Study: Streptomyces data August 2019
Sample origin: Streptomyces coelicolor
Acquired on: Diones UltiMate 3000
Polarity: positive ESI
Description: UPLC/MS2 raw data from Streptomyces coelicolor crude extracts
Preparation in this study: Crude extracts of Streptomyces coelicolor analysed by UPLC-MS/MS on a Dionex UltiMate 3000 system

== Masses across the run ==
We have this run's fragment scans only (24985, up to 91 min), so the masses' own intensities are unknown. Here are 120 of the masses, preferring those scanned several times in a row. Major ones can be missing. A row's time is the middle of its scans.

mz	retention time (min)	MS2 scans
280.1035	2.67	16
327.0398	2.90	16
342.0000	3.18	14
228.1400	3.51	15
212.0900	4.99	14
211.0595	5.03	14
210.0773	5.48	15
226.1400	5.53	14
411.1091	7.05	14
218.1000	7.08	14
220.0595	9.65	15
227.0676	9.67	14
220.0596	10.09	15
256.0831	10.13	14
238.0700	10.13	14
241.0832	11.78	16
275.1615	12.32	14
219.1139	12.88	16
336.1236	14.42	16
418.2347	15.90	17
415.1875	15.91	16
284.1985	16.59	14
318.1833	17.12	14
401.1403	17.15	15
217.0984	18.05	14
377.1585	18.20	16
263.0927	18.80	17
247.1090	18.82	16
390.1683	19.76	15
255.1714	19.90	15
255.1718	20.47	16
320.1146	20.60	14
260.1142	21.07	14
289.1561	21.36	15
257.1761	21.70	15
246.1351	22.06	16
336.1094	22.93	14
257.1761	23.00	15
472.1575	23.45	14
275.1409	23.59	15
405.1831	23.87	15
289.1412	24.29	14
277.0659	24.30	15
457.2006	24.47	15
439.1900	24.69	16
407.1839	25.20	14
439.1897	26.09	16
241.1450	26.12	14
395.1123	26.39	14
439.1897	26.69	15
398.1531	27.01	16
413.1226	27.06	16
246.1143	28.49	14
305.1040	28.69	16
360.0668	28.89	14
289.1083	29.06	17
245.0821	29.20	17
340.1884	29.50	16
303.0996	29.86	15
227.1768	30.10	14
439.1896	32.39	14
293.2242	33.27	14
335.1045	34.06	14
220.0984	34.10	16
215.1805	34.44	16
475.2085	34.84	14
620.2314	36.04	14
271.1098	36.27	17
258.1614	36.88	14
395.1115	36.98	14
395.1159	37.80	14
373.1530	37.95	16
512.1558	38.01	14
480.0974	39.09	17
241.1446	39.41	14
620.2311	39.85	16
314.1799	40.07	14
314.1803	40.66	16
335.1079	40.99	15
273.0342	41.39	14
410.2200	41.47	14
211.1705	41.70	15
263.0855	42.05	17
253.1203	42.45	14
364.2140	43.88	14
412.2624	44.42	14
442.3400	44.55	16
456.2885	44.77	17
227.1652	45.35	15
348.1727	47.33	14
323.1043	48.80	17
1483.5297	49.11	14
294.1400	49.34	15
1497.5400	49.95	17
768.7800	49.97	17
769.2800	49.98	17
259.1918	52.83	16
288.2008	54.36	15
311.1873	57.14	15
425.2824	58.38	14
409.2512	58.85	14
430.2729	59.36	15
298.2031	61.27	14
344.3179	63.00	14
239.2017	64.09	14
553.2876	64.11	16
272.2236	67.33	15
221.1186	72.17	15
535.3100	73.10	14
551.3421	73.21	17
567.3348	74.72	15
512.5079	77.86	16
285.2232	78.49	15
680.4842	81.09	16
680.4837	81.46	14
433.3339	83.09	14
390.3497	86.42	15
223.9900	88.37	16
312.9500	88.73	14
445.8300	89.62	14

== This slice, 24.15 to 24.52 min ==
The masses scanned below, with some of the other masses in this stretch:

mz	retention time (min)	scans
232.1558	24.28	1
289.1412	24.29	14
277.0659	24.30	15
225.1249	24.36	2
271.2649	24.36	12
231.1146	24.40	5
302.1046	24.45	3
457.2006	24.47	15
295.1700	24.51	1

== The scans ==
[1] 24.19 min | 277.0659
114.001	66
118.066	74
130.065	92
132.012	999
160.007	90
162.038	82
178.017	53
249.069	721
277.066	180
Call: Likely formula C13H12N2O3S ([M+H]+, ion C13H13N2O3S+).
Peaks:
114.001 = C4H4NOS+
118.066 = C8H8N+
130.065 = C9H8N+
132.012 = C4H6NO2S+
160.007 = C5H6NO3S+
162.038 = C9H8NS+
249.069 = C12H13N2O2S+ (loss of CO)
277.066 = C13H13N2O3S+ precursor
Possible structures for C13H12N2O3S [M+H]+ (probability):
O=C(O)C1CSC(c2c[nH]c3ccccc23)C(=O)N1 (in silico) (9%)
O=C(O)C1CSC(=O)C(c2c[nH]c3ccccc23)N1 (in silico) (4%)
something else (87%)

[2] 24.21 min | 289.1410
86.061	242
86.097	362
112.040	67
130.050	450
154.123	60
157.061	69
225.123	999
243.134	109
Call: Likely formula C12H20N2O6 ([M+H]+, ion C12H21N2O6+). Class: Carboxylic acids and derivatives.
Peaks:
86.061 = C4H8NO+
86.097 = C5H12N+
112.040 = C5H6NO2+
130.050 = C5H8NO3+
154.123 = C9H16NO+
157.061 = C6H9N2O3+
225.123 = C11H17N2O3+ (loss of CH2O2 + H2O)
243.134 = C11H19N2O4+ (loss of CH2O2)

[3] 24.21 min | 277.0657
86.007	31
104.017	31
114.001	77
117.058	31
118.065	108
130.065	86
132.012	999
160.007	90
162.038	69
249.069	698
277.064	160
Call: Likely formula C13H12N2O3S ([M+H]+, ion C13H13N2O3S+).
Peaks:
114.001 = C4H4NOS+
118.065 = C8H8N+
130.065 = C9H8N+
132.012 = C4H6NO2S+
160.007 = C5H6NO3S+
162.038 = C9H8NS+
249.069 = C12H13N2O2S+ (loss of CO)
277.064 = C13H13N2O3S+ precursor
Possible structures for C13H12N2O3S [M+H]+ (probability):
O=C(O)C1CSC(c2c[nH]c3ccccc23)C(=O)N1 (in silico) (9%)
O=C(O)C1CSC(=O)C(c2c[nH]c3ccccc23)N1 (in silico) (4%)
something else (87%)

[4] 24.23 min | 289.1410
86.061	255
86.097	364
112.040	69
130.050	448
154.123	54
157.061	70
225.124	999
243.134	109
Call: Likely formula C12H20N2O6 ([M+H]+, ion C12H21N2O6+).
Peaks:
86.061 = C4H8NO+
86.097 = C5H12N+
112.040 = C5H6NO2+
130.050 = C5H8NO3+
154.123 = C9H16NO+
157.061 = C6H9N2O3+
225.124 = C11H17N2O3+ (loss of CH2O2 + H2O)
243.134 = C11H19N2O4+ (loss of CH2O2)

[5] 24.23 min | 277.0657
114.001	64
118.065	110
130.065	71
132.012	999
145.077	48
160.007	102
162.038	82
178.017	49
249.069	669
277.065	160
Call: Likely formula C13H12N2O3S ([M+H]+, ion C13H13N2O3S+).
Peaks:
114.001 = C4H4NOS+
118.065 = C8H8N+
130.065 = C9H8N+
132.012 = C4H6NO2S+
145.077 = C9H9N2+
160.007 = C5H6NO3S+
162.038 = C9H8NS+
249.069 = C12H13N2O2S+ (loss of CO)
277.065 = C13H13N2O3S+ precursor
Possible structures for C13H12N2O3S [M+H]+ (probability):
O=C(O)C1CSC(c2c[nH]c3ccccc23)C(=O)N1 (in silico) (9%)
O=C(O)C1CSC(=O)C(c2c[nH]c3ccccc23)N1 (in silico) (4%)
something else (87%)

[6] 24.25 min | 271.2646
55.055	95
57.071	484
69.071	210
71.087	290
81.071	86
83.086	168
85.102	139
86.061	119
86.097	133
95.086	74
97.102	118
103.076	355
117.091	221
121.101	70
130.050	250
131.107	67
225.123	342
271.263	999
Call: By mass alone: 117.091 C6H13O2+, 103.076 C5H11O2+, 97.102 C7H13+, 85.102 C6H13+, 83.086 C6H11+, 71.087 C5H11+, 69.071 C5H9+, 57.071 C4H9+, 55.055 C4H7+. Formula: undetermined. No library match.

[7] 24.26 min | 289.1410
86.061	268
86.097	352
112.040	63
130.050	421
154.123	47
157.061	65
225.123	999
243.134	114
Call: Likely formula C12H20N2O6 ([M+H]+, ion C12H21N2O6+).
Peaks:
86.061 = C4H8NO+
86.097 = C5H12N+
112.040 = C5H6NO2+
130.050 = C5H8NO3+
154.123 = C9H16NO+
157.061 = C6H9N2O3+
225.123 = C11H17N2O3+ (loss of CH2O2 + H2O)
243.134 = C11H19N2O4+ (loss of CH2O2)

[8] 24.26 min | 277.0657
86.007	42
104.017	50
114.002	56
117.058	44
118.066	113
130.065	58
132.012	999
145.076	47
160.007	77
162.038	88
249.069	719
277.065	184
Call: Likely formula C13H12N2O3S ([M+H]+, ion C13H13N2O3S+).
Peaks:
86.007 = C3H4NS+
104.017 = C3H6NOS+
114.002 = C4H4NOS+
118.066 = C8H8N+
130.065 = C9H8N+
132.012 = C4H6NO2S+
145.076 = C9H9N2+
160.007 = C5H6NO3S+
162.038 = C9H8NS+
249.069 = C12H13N2O2S+ (loss of CO)
277.065 = C13H13N2O3S+ precursor
Possible structures for C13H12N2O3S [M+H]+ (probability):
O=C(O)C1CSC(c2c[nH]c3ccccc23)C(=O)N1 (in silico) (9%)
O=C(O)C1CSC(=O)C(c2c[nH]c3ccccc23)N1 (in silico) (4%)
something else (87%)

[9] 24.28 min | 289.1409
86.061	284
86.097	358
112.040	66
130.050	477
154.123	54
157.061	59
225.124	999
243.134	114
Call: Likely formula C12H20N2O6 ([M+H]+, ion C12H21N2O6+).
Peaks:
86.061 = C4H8NO+
86.097 = C5H12N+
112.040 = C5H6NO2+
130.050 = C5H8NO3+
154.123 = C9H16NO+
157.061 = C6H9N2O3+
225.124 = C11H17N2O3+ (loss of CH2O2 + H2O)
243.134 = C11H19N2O4+ (loss of CH2O2)

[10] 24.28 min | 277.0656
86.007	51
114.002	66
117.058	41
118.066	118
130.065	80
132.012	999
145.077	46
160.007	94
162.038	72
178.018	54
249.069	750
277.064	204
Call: Likely formula C13H12N2O3S ([M+H]+, ion C13H13N2O3S+).
Peaks:
86.007 = C3H4NS+
114.002 = C4H4NOS+
118.066 = C8H8N+
130.065 = C9H8N+
132.012 = C4H6NO2S+
145.077 = C9H9N2+
160.007 = C5H6NO3S+
162.038 = C9H8NS+
249.069 = C12H13N2O2S+ (loss of CO)
277.064 = C13H13N2O3S+ precursor
Possible structures for C13H12N2O3S [M+H]+ (probability):
O=C(O)C1CSC(c2c[nH]c3ccccc23)C(=O)N1 (in silico) (9%)
O=C(O)C1CSC(=O)C(c2c[nH]c3ccccc23)N1 (in silico) (4%)
something else (87%)

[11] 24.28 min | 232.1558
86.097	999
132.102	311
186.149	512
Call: Ion formula C11H22NO4+; adduct and structure open.
Peaks:
86.097 = C5H12N+
132.102 = C6H14NO2+
186.149 = C10H20NO2+ (loss of CH2O2)

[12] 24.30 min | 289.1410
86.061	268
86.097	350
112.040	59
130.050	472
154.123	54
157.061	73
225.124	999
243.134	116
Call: Likely formula C12H20N2O6 ([M+H]+, ion C12H21N2O6+).
Peaks:
86.061 = C4H8NO+
86.097 = C5H12N+
112.040 = C5H6NO2+
130.050 = C5H8NO3+
154.123 = C9H16NO+
157.061 = C6H9N2O3+
225.124 = C11H17N2O3+ (loss of CH2O2 + H2O)
243.134 = C11H19N2O4+ (loss of CH2O2)

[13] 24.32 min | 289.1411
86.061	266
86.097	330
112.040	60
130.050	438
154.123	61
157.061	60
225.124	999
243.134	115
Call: Likely formula C12H20N2O6 ([M+H]+, ion C12H21N2O6+).
Peaks:
86.061 = C4H8NO+
86.097 = C5H12N+
112.040 = C5H6NO2+
130.050 = C5H8NO3+
154.123 = C9H16NO+
157.061 = C6H9N2O3+
225.124 = C11H17N2O3+ (loss of CH2O2 + H2O)
243.134 = C11H19N2O4+ (loss of CH2O2)

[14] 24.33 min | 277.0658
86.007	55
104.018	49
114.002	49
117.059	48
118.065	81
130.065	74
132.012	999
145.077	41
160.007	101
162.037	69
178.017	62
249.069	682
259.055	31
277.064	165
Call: Likely formula C13H12N2O3S ([M+H]+, ion C13H13N2O3S+).
Peaks:
86.007 = C3H4NS+
104.018 = C3H6NOS+
114.002 = C4H4NOS+
118.065 = C8H8N+
130.065 = C9H8N+
132.012 = C4H6NO2S+
145.077 = C9H9N2+
160.007 = C5H6NO3S+
162.037 = C9H8NS+
249.069 = C12H13N2O2S+ (loss of CO)
277.064 = C13H13N2O3S+ precursor
Possible structures for C13H12N2O3S [M+H]+ (probability):
O=C(O)C1CSC(c2c[nH]c3ccccc23)C(=O)N1 (in silico) (9%)
O=C(O)C1CSC(=O)C(c2c[nH]c3ccccc23)N1 (in silico) (4%)
something else (87%)

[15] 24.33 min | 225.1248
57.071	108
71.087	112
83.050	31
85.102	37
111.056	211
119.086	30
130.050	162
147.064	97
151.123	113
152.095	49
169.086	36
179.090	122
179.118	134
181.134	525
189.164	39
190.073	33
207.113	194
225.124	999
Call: Ion formula C11H17N2O3+; adduct and structure open.
Peaks:
57.071 = C4H9+
71.087 = C5H11+
83.050 = C5H7O+
85.102 = C6H13+
111.056 = C5H7N2O+
119.086 = C9H11+
130.050 = C5H8NO3+ (loss of C6H9N)
151.123 = C9H15N2+ (loss of C2H2O3)
169.086 = C9H13O3+ (loss of C2H4N2)
179.118 = C10H15N2O+ (loss of CH2O2)
181.134 = C10H17N2O+ (loss of CO2)
207.113 = C11H15N2O2+ (loss of H2O)
225.124 = C11H17N2O3+ precursor

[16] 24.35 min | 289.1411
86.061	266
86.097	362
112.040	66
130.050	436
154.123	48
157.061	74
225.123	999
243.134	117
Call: Likely formula C12H20N2O6 ([M+H]+, ion C12H21N2O6+). Class: Carboxylic acids and derivatives.
Peaks:
86.061 = C4H8NO+
86.097 = C5H12N+
112.040 = C5H6NO2+
130.050 = C5H8NO3+
154.123 = C9H16NO+
157.061 = C6H9N2O3+
225.123 = C11H17N2O3+ (loss of CH2O2 + H2O)
243.134 = C11H19N2O4+ (loss of CH2O2)

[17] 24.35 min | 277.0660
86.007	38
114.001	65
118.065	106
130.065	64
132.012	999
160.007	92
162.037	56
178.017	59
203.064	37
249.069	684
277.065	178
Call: Likely formula C13H12N2O3S ([M+H]+, ion C13H13N2O3S+).
Peaks:
114.001 = C4H4NOS+
118.065 = C8H8N+
130.065 = C9H8N+
132.012 = C4H6NO2S+
160.007 = C5H6NO3S+
162.037 = C9H8NS+
249.069 = C12H13N2O2S+ (loss of CO)
277.065 = C13H13N2O3S+ precursor
Possible structures for C13H12N2O3S [M+H]+ (probability):
O=C(O)C1CSC(c2c[nH]c3ccccc23)C(=O)N1 (in silico) (9%)
O=C(O)C1CSC(=O)C(c2c[nH]c3ccccc23)N1 (in silico) (4%)
something else (87%)

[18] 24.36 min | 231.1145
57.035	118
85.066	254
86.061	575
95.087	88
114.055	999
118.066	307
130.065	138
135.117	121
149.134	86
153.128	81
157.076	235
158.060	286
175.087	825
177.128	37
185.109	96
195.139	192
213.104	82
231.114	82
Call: Ion formula C13H15N2O2+; adduct and structure open. Class: Indoles and derivatives.
Peaks:
57.035 = C3H5O+
85.066 = C5H9O+
86.061 = C4H8NO+
95.087 = C7H11+
114.055 = C5H8NO2+
118.066 = C8H8N+
130.065 = C9H8N+
135.117 = C10H15+ (loss of C3N2O2)
157.076 = C10H9N2+ (loss of C3H6O2)
158.060 = C10H8NO+ (loss of C3H7NO)
175.087 = C10H11N2O+ (loss of C3H4O)
185.109 = C12H13N2+ (loss of CH2O2)
213.104 = C13H13N2O+ (loss of H2O)
231.114 = C13H15N2O2+ precursor

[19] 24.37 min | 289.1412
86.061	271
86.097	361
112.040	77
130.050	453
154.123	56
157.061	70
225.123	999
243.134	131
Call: Likely formula C12H20N2O6 ([M+H]+, ion C12H21N2O6+). Class: Carboxylic acids and derivatives.
Peaks:
86.061 = C4H8NO+
86.097 = C5H12N+
112.040 = C5H6NO2+
130.050 = C5H8NO3+
154.123 = C9H16NO+
157.061 = C6H9N2O3+
225.123 = C11H17N2O3+ (loss of CH2O2 + H2O)
243.134 = C11H19N2O4+ (loss of CH2O2)

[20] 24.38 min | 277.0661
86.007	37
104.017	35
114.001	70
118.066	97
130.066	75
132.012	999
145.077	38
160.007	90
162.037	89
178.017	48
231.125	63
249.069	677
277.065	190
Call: Likely formula C13H12N2O3S ([M+H]+, ion C13H13N2O3S+).
Peaks:
114.001 = C4H4NOS+
118.066 = C8H8N+
130.066 = C9H8N+
132.012 = C4H6NO2S+
160.007 = C5H6NO3S+
162.037 = C9H8NS+
249.069 = C12H13N2O2S+ (loss of CO)
277.065 = C13H13N2O3S+ precursor
Possible structures for C13H12N2O3S [M+H]+ (probability):
O=C(O)C1CSC(c2c[nH]c3ccccc23)C(=O)N1 (in silico) (9%)
O=C(O)C1CSC(=O)C(c2c[nH]c3ccccc23)N1 (in silico) (4%)
something else (87%)

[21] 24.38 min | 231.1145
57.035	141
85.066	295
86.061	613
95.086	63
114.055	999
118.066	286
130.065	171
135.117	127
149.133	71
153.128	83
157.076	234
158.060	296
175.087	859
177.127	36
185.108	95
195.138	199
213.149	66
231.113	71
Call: Ion formula C13H15N2O2+; adduct and structure open.
Peaks:
57.035 = C3H5O+
85.066 = C5H9O+
86.061 = C4H8NO+
95.086 = C7H11+
114.055 = C5H8NO2+
118.066 = C8H8N+
130.065 = C9H8N+
135.117 = C10H15+ (loss of C3N2O2)
157.076 = C10H9N2+ (loss of C3H6O2)
158.060 = C10H8NO+ (loss of C3H7NO)
175.087 = C10H11N2O+ (loss of C3H4O)
185.108 = C12H13N2+ (loss of CH2O2)
231.113 = C13H15N2O2+ precursor

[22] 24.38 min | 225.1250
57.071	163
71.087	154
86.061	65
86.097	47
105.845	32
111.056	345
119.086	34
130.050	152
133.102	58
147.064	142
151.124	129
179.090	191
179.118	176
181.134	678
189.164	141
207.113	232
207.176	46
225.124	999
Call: Ion formula C11H17N2O3+; adduct and structure open.
Peaks:
57.071 = C4H9+
71.087 = C5H11+
86.061 = C4H8NO+
86.097 = C5H12N+
111.056 = C5H7N2O+
119.086 = C9H11+
130.050 = C5H8NO3+ (loss of C6H9N)
133.102 = C10H13+ (loss of CH4N2O3)
151.124 = C9H15N2+ (loss of C2H2O3)
179.118 = C10H15N2O+ (loss of CH2O2)
181.134 = C10H17N2O+ (loss of CO2)
207.113 = C11H15N2O2+ (loss of H2O)
225.124 = C11H17N2O3+ precursor

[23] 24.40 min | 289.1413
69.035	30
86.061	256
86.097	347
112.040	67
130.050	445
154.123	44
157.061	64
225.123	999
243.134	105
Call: Likely formula C12H20N2O6 ([M+H]+, ion C12H21N2O6+).
Peaks:
86.061 = C4H8NO+
86.097 = C5H12N+
112.040 = C5H6NO2+
130.050 = C5H8NO3+
154.123 = C9H16NO+
157.061 = C6H9N2O3+
225.123 = C11H17N2O3+ (loss of CH2O2 + H2O)
243.134 = C11H19N2O4+ (loss of CH2O2)

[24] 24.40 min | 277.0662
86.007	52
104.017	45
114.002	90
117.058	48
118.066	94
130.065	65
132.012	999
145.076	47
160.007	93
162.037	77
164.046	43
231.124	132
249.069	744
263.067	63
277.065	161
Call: Likely formula C13H12N2O3S ([M+H]+, ion C13H13N2O3S+).
Peaks:
86.007 = C3H4NS+
104.017 = C3H6NOS+
114.002 = C4H4NOS+
118.066 = C8H8N+
130.065 = C9H8N+
132.012 = C4H6NO2S+
145.076 = C9H9N2+
160.007 = C5H6NO3S+
162.037 = C9H8NS+
249.069 = C12H13N2O2S+ (loss of CO)
277.065 = C13H13N2O3S+ precursor
Possible structures for C13H12N2O3S [M+H]+ (probability):
O=C(O)C1CSC(c2c[nH]c3ccccc23)C(=O)N1 (in silico) (9%)
O=C(O)C1CSC(=O)C(c2c[nH]c3ccccc23)N1 (in silico) (4%)
something else (87%)

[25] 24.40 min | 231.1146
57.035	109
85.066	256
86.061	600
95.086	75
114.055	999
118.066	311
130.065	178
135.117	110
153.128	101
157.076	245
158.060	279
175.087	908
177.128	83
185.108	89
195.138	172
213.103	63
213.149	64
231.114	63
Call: Ion formula C13H15N2O2+; adduct and structure open.
Peaks:
85.066 = C5H9O+
86.061 = C4H8NO+
95.086 = C7H11+
114.055 = C5H8NO2+
118.066 = C8H8N+
130.065 = C9H8N+
135.117 = C10H15+ (loss of C3N2O2)
157.076 = C10H9N2+ (loss of C3H6O2)
158.060 = C10H8NO+ (loss of C3H7NO)
175.087 = C10H11N2O+ (loss of C3H4O)
185.108 = C12H13N2+ (loss of CH2O2)
213.103 = C13H13N2O+ (loss of H2O)
231.114 = C13H15N2O2+ precursor

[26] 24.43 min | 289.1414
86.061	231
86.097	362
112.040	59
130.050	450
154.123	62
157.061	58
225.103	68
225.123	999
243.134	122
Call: Likely formula C12H20N2O6 ([M+H]+, ion C12H21N2O6+).
Peaks:
86.061 = C4H8NO+
86.097 = C5H12N+
112.040 = C5H6NO2+
130.050 = C5H8NO3+
154.123 = C9H16NO+
157.061 = C6H9N2O3+
225.123 = C11H17N2O3+ (loss of CH2O2 + H2O)
243.134 = C11H19N2O4+ (loss of CH2O2)

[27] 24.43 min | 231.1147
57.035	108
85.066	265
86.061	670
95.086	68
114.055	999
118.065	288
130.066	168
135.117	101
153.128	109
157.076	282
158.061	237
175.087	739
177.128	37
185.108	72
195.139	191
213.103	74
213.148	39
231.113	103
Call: Ion formula C13H15N2O2+; adduct and structure open. Class: Indoles and derivatives.
Peaks:
57.035 = C3H5O+
85.066 = C5H9O+
86.061 = C4H8NO+
95.086 = C7H11+
114.055 = C5H8NO2+
118.065 = C8H8N+
130.066 = C9H8N+
135.117 = C10H15+ (loss of C3N2O2)
157.076 = C10H9N2+ (loss of C3H6O2)
158.061 = C10H8NO+ (loss of C3H7NO)
175.087 = C10H11N2O+ (loss of C3H4O)
185.108 = C12H13N2+ (loss of CH2O2)
213.103 = C13H13N2O+ (loss of H2O)
231.113 = C13H15N2O2+ precursor

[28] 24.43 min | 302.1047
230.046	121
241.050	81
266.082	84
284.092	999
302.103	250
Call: Tentative composition C16H16NO5+.
Peaks:
230.046 = C12H8NO4+ (loss of C4H8O)
241.050 = C14H9O4+ (loss of C2H7NO)
266.082 = C16H12NO3+ (loss of 2 H2O)
284.092 = C16H14NO4+ (loss of H2O)
302.103 = C16H16NO5+ precursor

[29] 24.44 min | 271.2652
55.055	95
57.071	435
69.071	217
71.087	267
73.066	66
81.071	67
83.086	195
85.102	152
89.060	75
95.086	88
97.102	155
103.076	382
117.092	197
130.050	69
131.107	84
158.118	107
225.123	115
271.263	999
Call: Likely formula C17H34O2 ([M+H]+, ion C17H35O2+).
Peaks:
55.055 = C4H7+
57.071 = C4H9+
69.071 = C5H9+
71.087 = C5H11+
73.066 = C4H9O+
81.071 = C6H9+
83.086 = C6H11+
85.102 = C6H13+
95.086 = C7H11+
97.102 = C7H13+
103.076 = C5H11O2+
117.092 = C6H13O2+
131.107 = C7H15O2+
271.263 = C17H35O2+ precursor
Possible structures for C17H34O2 [M+H]+ (probability):
Methyl hexadecanoate, CCCCCCCCCCCCCCCC(=O)OC (38%)
something else (62%)

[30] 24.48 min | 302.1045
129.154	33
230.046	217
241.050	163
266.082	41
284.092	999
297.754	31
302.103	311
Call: Tentative composition C16H16NO5+.
Peaks:
230.046 = C12H8NO4+ (loss of C4H8O)
241.050 = C14H9O4+ (loss of C2H7NO)
266.082 = C16H12NO3+ (loss of 2 H2O)
284.092 = C16H14NO4+ (loss of H2O)
302.103 = C16H16NO5+ precursor

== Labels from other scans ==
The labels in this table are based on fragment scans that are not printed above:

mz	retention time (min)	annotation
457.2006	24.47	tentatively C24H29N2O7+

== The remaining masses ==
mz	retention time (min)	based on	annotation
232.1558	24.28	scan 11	C11H22NO4+
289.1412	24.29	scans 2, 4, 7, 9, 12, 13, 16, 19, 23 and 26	probably C12H20N2O6 [M+H]+
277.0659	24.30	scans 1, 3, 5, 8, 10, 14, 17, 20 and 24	probably C13H12N2O3S [M+H]+
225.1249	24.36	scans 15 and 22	C11H17N2O3+
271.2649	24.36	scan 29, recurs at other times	probably C17H34O2 [M+H]+ (perhaps background, or a peak's tail)
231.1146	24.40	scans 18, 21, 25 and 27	C13H15N2O2+
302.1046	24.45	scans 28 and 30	tentatively C16H16NO5+
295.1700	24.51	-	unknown